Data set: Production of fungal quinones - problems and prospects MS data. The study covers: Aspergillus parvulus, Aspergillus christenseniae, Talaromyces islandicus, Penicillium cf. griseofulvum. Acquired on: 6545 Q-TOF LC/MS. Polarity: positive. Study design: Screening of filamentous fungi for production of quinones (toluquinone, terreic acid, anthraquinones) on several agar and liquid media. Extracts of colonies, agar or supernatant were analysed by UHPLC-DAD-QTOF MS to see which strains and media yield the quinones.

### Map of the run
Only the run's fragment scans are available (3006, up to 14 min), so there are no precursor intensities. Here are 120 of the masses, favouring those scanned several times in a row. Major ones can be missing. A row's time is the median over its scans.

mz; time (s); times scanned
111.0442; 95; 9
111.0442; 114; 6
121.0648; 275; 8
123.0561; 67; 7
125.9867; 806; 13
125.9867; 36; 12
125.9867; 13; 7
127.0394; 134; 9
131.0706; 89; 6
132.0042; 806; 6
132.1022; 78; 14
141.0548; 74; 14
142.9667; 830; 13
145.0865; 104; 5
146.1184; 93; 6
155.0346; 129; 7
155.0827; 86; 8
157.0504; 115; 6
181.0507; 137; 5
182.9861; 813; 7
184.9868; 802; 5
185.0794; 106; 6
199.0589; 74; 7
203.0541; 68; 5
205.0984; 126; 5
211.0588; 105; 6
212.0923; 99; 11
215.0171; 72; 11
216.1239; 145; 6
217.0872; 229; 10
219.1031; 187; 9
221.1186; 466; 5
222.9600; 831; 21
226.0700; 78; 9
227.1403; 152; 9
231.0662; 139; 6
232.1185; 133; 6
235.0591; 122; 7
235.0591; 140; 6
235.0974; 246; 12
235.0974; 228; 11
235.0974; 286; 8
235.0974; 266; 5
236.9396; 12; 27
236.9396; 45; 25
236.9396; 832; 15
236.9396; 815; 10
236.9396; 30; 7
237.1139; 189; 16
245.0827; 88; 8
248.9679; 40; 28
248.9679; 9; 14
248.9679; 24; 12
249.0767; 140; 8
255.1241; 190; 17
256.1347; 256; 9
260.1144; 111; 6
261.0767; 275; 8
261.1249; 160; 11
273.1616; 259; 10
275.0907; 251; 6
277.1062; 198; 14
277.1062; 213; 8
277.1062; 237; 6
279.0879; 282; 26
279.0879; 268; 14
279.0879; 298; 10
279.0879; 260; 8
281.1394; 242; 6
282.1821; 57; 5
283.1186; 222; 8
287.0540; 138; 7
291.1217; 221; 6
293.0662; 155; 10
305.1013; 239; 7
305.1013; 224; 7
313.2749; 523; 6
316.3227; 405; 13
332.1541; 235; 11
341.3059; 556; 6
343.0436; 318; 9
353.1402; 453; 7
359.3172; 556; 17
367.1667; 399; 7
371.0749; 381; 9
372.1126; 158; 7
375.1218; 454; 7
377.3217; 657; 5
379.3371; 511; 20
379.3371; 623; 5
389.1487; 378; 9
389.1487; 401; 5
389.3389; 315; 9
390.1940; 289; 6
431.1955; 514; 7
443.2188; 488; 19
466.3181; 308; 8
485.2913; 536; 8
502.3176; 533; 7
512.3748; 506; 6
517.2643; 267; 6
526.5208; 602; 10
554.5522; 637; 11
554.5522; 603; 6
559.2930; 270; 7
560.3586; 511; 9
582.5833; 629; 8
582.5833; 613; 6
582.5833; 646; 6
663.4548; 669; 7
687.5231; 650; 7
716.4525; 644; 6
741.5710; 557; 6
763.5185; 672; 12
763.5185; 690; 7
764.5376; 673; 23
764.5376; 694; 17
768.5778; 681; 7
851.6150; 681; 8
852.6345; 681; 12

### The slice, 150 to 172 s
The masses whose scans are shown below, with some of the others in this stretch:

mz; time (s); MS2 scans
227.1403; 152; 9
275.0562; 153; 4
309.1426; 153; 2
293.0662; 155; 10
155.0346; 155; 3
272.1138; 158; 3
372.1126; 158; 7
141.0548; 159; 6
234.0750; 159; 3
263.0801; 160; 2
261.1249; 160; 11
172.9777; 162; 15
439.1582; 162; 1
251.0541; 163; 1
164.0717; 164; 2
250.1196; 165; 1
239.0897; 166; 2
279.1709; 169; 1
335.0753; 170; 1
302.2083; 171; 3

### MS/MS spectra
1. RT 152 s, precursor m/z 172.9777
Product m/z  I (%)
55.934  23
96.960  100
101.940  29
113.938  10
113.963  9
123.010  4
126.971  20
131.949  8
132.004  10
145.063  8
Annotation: Reads as inorganic or metal-containing ion. Confidence 0.80.

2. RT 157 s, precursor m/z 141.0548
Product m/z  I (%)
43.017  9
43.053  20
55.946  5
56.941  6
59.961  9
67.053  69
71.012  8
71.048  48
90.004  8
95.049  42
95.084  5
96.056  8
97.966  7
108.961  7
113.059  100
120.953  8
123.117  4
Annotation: The ion is C7H9O3+. Confidence 0.99.
Assigned peaks:
43.017: C2H3O+ (loss of C5H6O2)
43.053: C3H7+ (loss of C4H2O3)
67.053: C5H7+ (loss of C2H2O3)
71.012: C3H3O2+ (loss of C4H6O)
71.048: C4H7O+ (loss of C3H2O2)
95.049: C6H7O+ (loss of CH2O2)
113.059: C6H9O2+ (loss of CO)

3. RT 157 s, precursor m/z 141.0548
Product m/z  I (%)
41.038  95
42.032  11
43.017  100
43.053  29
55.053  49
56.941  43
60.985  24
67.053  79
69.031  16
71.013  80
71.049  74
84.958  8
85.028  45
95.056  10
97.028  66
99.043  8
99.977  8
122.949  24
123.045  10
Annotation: C7H9O3+; most likely C7H8O3 as [M+H]+. No structure assigned. Confidence 0.89.
Assigned peaks:
41.038: C3H5+ (loss of C4H4O3)
43.017: C2H3O+ (loss of C5H6O2)
55.053: C4H7+ (loss of C3H2O3)
67.053: C5H7+ (loss of C2H2O3)
71.013: C3H3O2+ (loss of C4H6O)
71.049: C4H7O+ (loss of C3H2O2)
85.028: C4H5O2+ (loss of C3H4O)
97.028: C5H5O2+ (loss of C2H4O)
99.043: C5H7O2+ (loss of C2H2O)
123.045: C7H7O2+ (loss of H2O)
Candidates for C7H8O3 [M+H]+, with the chance of each:
Ethyl maltol, CCc1occc(=O)c1O 0.36
1,7-dioxaspiro[4.4]non-2-en-4-one, O=C1C=COC12CCOC2 0.04
other 0.60

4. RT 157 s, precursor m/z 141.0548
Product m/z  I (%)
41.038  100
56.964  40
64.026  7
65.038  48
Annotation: C7H9O3+; most likely C7H8O3 as [M+H]+. No structure assigned. Confidence 0.80.
Assigned peaks:
41.038: C3H5+ (loss of C4H4O3)
65.038: C5H5+ (loss of C2H4O3)

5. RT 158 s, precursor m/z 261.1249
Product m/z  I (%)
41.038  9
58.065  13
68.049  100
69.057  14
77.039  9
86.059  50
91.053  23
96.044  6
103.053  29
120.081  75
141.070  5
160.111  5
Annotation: C14H17N2O3+; most likely C14H16N2O3 as [M+H]+. No structure assigned. Confidence 0.97. Class: Carboxylic acids and derivatives.
Assigned peaks:
41.038: C3H5+
58.065: C3H8N+
68.049: C4H6N+ (loss of C10H11NO3)
77.039: C6H5+ (loss of C8H12N2O3)
86.059: C4H8NO+ (loss of C10H9NO2)
91.053: C7H7+ (loss of C7H10N2O3)
96.044: C5H6NO+ (loss of C9H11NO2)
103.053: C8H7+ (loss of C6H10N2O3)
120.081: C8H10N+ (loss of C6H7NO3)
141.070: C11H9+ (loss of C3H8N2O3)
160.111: C11H14N+ (loss of C3H3NO3)
Candidates for C14H16N2O3 [M+H]+, with the chance of each:
cyclo(Phe-4-Hyp), O=C1C(Cc2ccccc2)N=C(O)C2CC(O)CN12 0.44
cyclo(-L-Phe-D-6-Hyp), O=C1C(Cc2ccccc2)N=C(O)C2(O)CCCN12 0.21
O=C1NC(Cc2ccccc2)C(=O)N2CCC(O)C12 0.07
3S-hydroxylcyclo(S-Pro-S-Phe), O=C1NC(Cc2ccccc2)C(=O)N2C(O)CCC12 0.06
other 0.22

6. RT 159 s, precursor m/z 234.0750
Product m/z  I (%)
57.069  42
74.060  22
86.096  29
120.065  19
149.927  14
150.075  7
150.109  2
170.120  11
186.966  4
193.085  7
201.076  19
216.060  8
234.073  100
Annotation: Tentative composition C10H13NNaO4+. A better scan would help confirm this.

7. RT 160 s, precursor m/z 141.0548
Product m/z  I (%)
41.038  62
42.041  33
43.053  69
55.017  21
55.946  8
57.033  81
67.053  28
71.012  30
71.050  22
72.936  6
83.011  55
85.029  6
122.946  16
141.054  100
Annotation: C7H9O3+; most likely C7H8O3 as [M+H]+. No structure assigned. Confidence 0.77.
Assigned peaks:
41.038: C3H5+ (loss of C4H4O3)
43.053: C3H7+ (loss of C4H2O3)
55.017: C3H3O+ (loss of C4H6O2)
57.033: C3H5O+ (loss of C4H4O2)
67.053: C5H7+ (loss of C2H2O3)
71.012: C3H3O2+ (loss of C4H6O)
85.029: C4H5O2+ (loss of C3H4O)
141.054: precursor
Candidates for C7H8O3 [M+H]+, with the chance of each:
Ethyl maltol, CCc1occc(=O)c1O 0.13
1-(3-hydroxyfuran-2-yl)propan-1-one, CCC(=O)c1occc1O 0.05
1-(1,4-dioxin-2-yl)propan-1-one, CCC(=O)C1=COC=CO1 0.04
3-prop-2-enoxy-3H-furan-2-one, C=CCOC1C=COC1=O 0.04
other 0.74

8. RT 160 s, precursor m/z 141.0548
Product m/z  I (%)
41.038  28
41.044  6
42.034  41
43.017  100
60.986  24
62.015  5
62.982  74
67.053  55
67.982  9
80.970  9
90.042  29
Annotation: C7H9O3+; most likely C7H8O3 as [M+H]+. No structure assigned. Confidence 0.82.
Assigned peaks:
41.038: C3H5+ (loss of C4H4O3)
43.017: C2H3O+ (loss of C5H6O2)
67.053: C5H7+ (loss of C2H2O3)

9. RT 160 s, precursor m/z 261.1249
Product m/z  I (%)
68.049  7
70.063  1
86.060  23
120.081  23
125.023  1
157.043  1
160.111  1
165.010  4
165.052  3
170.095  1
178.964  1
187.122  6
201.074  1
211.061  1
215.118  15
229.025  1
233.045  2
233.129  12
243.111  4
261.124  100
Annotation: Likely cyclo(-L-Phe-D-6-Hyp), O=C1C(Cc2ccccc2)N=C(O)C2(O)CCCN12 or a close isomer (C14H16N2O3, [M+H]+). Confidence 0.72. Class: Carboxylic acids and derivatives.
Assigned peaks:
68.049: C4H6N+ (loss of C10H11NO3)
86.060: C4H8NO+ (loss of C10H9NO2)
120.081: C8H10N+ (loss of C6H7NO3)
125.023: C6H5O3+ (loss of C8H12N2)
160.111: C11H14N+ (loss of C3H3NO3)
170.095: C12H12N+ (loss of C2H5NO3)
187.122: C12H15N2+ (loss of C2H2O3)
215.118: C13H15N2O+ (loss of CH2O2)
233.129: C13H17N2O2+ (loss of CO)
243.111: C14H15N2O2+ (loss of H2O)
261.124: precursor

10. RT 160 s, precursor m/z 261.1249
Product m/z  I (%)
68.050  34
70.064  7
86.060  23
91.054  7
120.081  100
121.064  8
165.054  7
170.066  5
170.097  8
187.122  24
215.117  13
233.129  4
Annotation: Likely cyclo(-L-Phe-D-6-Hyp), O=C1C(Cc2ccccc2)N=C(O)C2(O)CCCN12 or a close isomer (C14H16N2O3, [M+H]+). Confidence 0.71. Class: Carboxylic acids and derivatives.
Assigned peaks:
68.050: C4H6N+ (loss of C10H11NO3)
70.064: C4H8N+ (loss of C10H9NO3)
86.060: C4H8NO+ (loss of C10H9NO2)
91.054: C7H7+ (loss of C7H10N2O3)
120.081: C8H10N+ (loss of C6H7NO3)
121.064: C8H9O+ (loss of C6H8N2O2)
165.054: C9H9O3+ (loss of C5H8N2)
187.122: C12H15N2+ (loss of C2H2O3)
215.117: C13H15N2O+ (loss of CH2O2)
233.129: C13H17N2O2+ (loss of CO)

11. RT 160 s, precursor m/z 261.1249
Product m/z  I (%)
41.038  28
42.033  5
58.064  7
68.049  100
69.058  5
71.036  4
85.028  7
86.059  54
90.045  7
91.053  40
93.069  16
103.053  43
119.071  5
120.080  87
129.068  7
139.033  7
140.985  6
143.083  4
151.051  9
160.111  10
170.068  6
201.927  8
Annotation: C14H17N2O3+; most likely C14H16N2O3 as [M+H]+. No structure assigned. Confidence 0.95. Class: Carboxylic acids and derivatives.
Assigned peaks:
41.038: C3H5+
58.064: C3H8N+
68.049: C4H6N+ (loss of C10H11NO3)
85.028: C4H5O2+ (loss of C10H12N2O)
86.059: C4H8NO+ (loss of C10H9NO2)
91.053: C7H7+ (loss of C7H10N2O3)
93.069: C7H9+ (loss of C7H8N2O3)
103.053: C8H7+ (loss of C6H10N2O3)
120.080: C8H10N+ (loss of C6H7NO3)
160.111: C11H14N+ (loss of C3H3NO3)
Candidates for C14H16N2O3 [M+H]+, with the chance of each:
cyclo(Phe-4-Hyp), O=C1C(Cc2ccccc2)N=C(O)C2CC(O)CN12 0.43
cyclo(-L-Phe-D-6-Hyp), O=C1C(Cc2ccccc2)N=C(O)C2(O)CCCN12 0.21
O=C1NC(Cc2ccccc2)C(=O)N2CCC(O)C12 0.07
3S-hydroxylcyclo(S-Pro-S-Phe), O=C1NC(Cc2ccccc2)C(=O)N2C(O)CCC12 0.06
other 0.23

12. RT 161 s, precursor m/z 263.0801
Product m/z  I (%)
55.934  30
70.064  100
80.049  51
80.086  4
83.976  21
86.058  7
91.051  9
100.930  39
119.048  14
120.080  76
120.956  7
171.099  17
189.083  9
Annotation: Tentative composition C14H12N2NaO2+. This ion alone may not settle the call.

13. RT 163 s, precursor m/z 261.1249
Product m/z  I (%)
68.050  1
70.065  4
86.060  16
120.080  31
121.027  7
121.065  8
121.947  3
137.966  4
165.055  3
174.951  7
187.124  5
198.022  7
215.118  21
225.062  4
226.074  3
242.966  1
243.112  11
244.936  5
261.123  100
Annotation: C14H17N2O3+; most likely C14H16N2O3 as [M+H]+. No structure assigned. Confidence 0.91.
Assigned peaks:
68.050: C4H6N+ (loss of C10H11NO3)
70.065: C4H8N+ (loss of C10H9NO3)
86.060: C4H8NO+ (loss of C10H9NO2)
120.080: C8H10N+ (loss of C6H7NO3)
121.065: C8H9O+ (loss of C6H8N2O2)
165.055: C9H9O3+ (loss of C5H8N2)
215.118: C13H15N2O+ (loss of CH2O2)
243.112: C14H15N2O2+ (loss of H2O)
261.123: precursor
Candidates for C14H16N2O3 [M+H]+, with the chance of each:
cyclo(-L-Phe-D-6-Hyp), O=C1C(Cc2ccccc2)N=C(O)C2(O)CCCN12 0.13
other 0.87

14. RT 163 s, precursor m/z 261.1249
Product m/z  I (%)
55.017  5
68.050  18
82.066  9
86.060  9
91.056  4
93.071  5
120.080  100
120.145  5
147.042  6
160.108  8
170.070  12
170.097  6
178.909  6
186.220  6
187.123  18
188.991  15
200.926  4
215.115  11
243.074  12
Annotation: C14H17N2O3+; most likely C14H16N2O3 as [M+H]+. No structure assigned. Confidence 0.93. Class: Carboxylic acids and derivatives.
Assigned peaks:
55.017: C3H3O+
68.050: C4H6N+ (loss of C10H11NO3)
82.066: C5H8N+ (loss of C9H9NO3)
86.060: C4H8NO+ (loss of C10H9NO2)
120.080: C8H10N+ (loss of C6H7NO3)
187.123: C12H15N2+ (loss of C2H2O3)

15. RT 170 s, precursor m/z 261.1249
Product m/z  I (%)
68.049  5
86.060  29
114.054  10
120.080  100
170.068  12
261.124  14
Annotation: Level 3: C14H16N2O3 | [M+H]+ | cyclo(Phe-4-Hyp) or isomer | O=C1NC(Cc2ccccc2)C(=O)N2CC(O)CC12 Ambiguous: cyclo(-L-Phe-D-6-Hyp) (O=C1C(Cc2ccccc2)NC(=O)C2(O)CCCN12) fits too. Class: Carboxylic acids and derivatives.
Assigned peaks:
114.054: C5H8NO2+ (loss of C9H9NO)
120.080: C8H10N+ (loss of C6H7NO3)
170.068: C7H10N2O3+•
261.124: precursor

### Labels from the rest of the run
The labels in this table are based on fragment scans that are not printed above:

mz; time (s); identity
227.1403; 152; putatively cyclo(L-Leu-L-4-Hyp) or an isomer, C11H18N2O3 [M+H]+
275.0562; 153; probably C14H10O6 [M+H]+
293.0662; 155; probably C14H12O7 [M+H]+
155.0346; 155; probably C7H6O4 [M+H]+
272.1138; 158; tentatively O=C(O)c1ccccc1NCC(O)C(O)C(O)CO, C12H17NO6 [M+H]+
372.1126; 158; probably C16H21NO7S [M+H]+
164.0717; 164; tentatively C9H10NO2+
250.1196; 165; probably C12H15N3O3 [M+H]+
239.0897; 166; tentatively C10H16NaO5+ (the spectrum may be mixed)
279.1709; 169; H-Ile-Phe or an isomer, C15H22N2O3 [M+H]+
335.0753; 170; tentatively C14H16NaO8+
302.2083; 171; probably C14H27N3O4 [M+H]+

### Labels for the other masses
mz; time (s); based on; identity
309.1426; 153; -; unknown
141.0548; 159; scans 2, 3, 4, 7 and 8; probably C7H8O3 [M+H]+
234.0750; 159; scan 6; tentatively C10H13NNaO4+
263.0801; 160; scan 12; tentatively C14H12N2NaO2+
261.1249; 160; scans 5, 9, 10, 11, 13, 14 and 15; likely cyclo(-L-Phe-D-6-Hyp) or an isomer, C14H16N2O3 [M+H]+
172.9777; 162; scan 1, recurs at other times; probably an inorganic or metal-containing ion (perhaps background, or a peak's tail)
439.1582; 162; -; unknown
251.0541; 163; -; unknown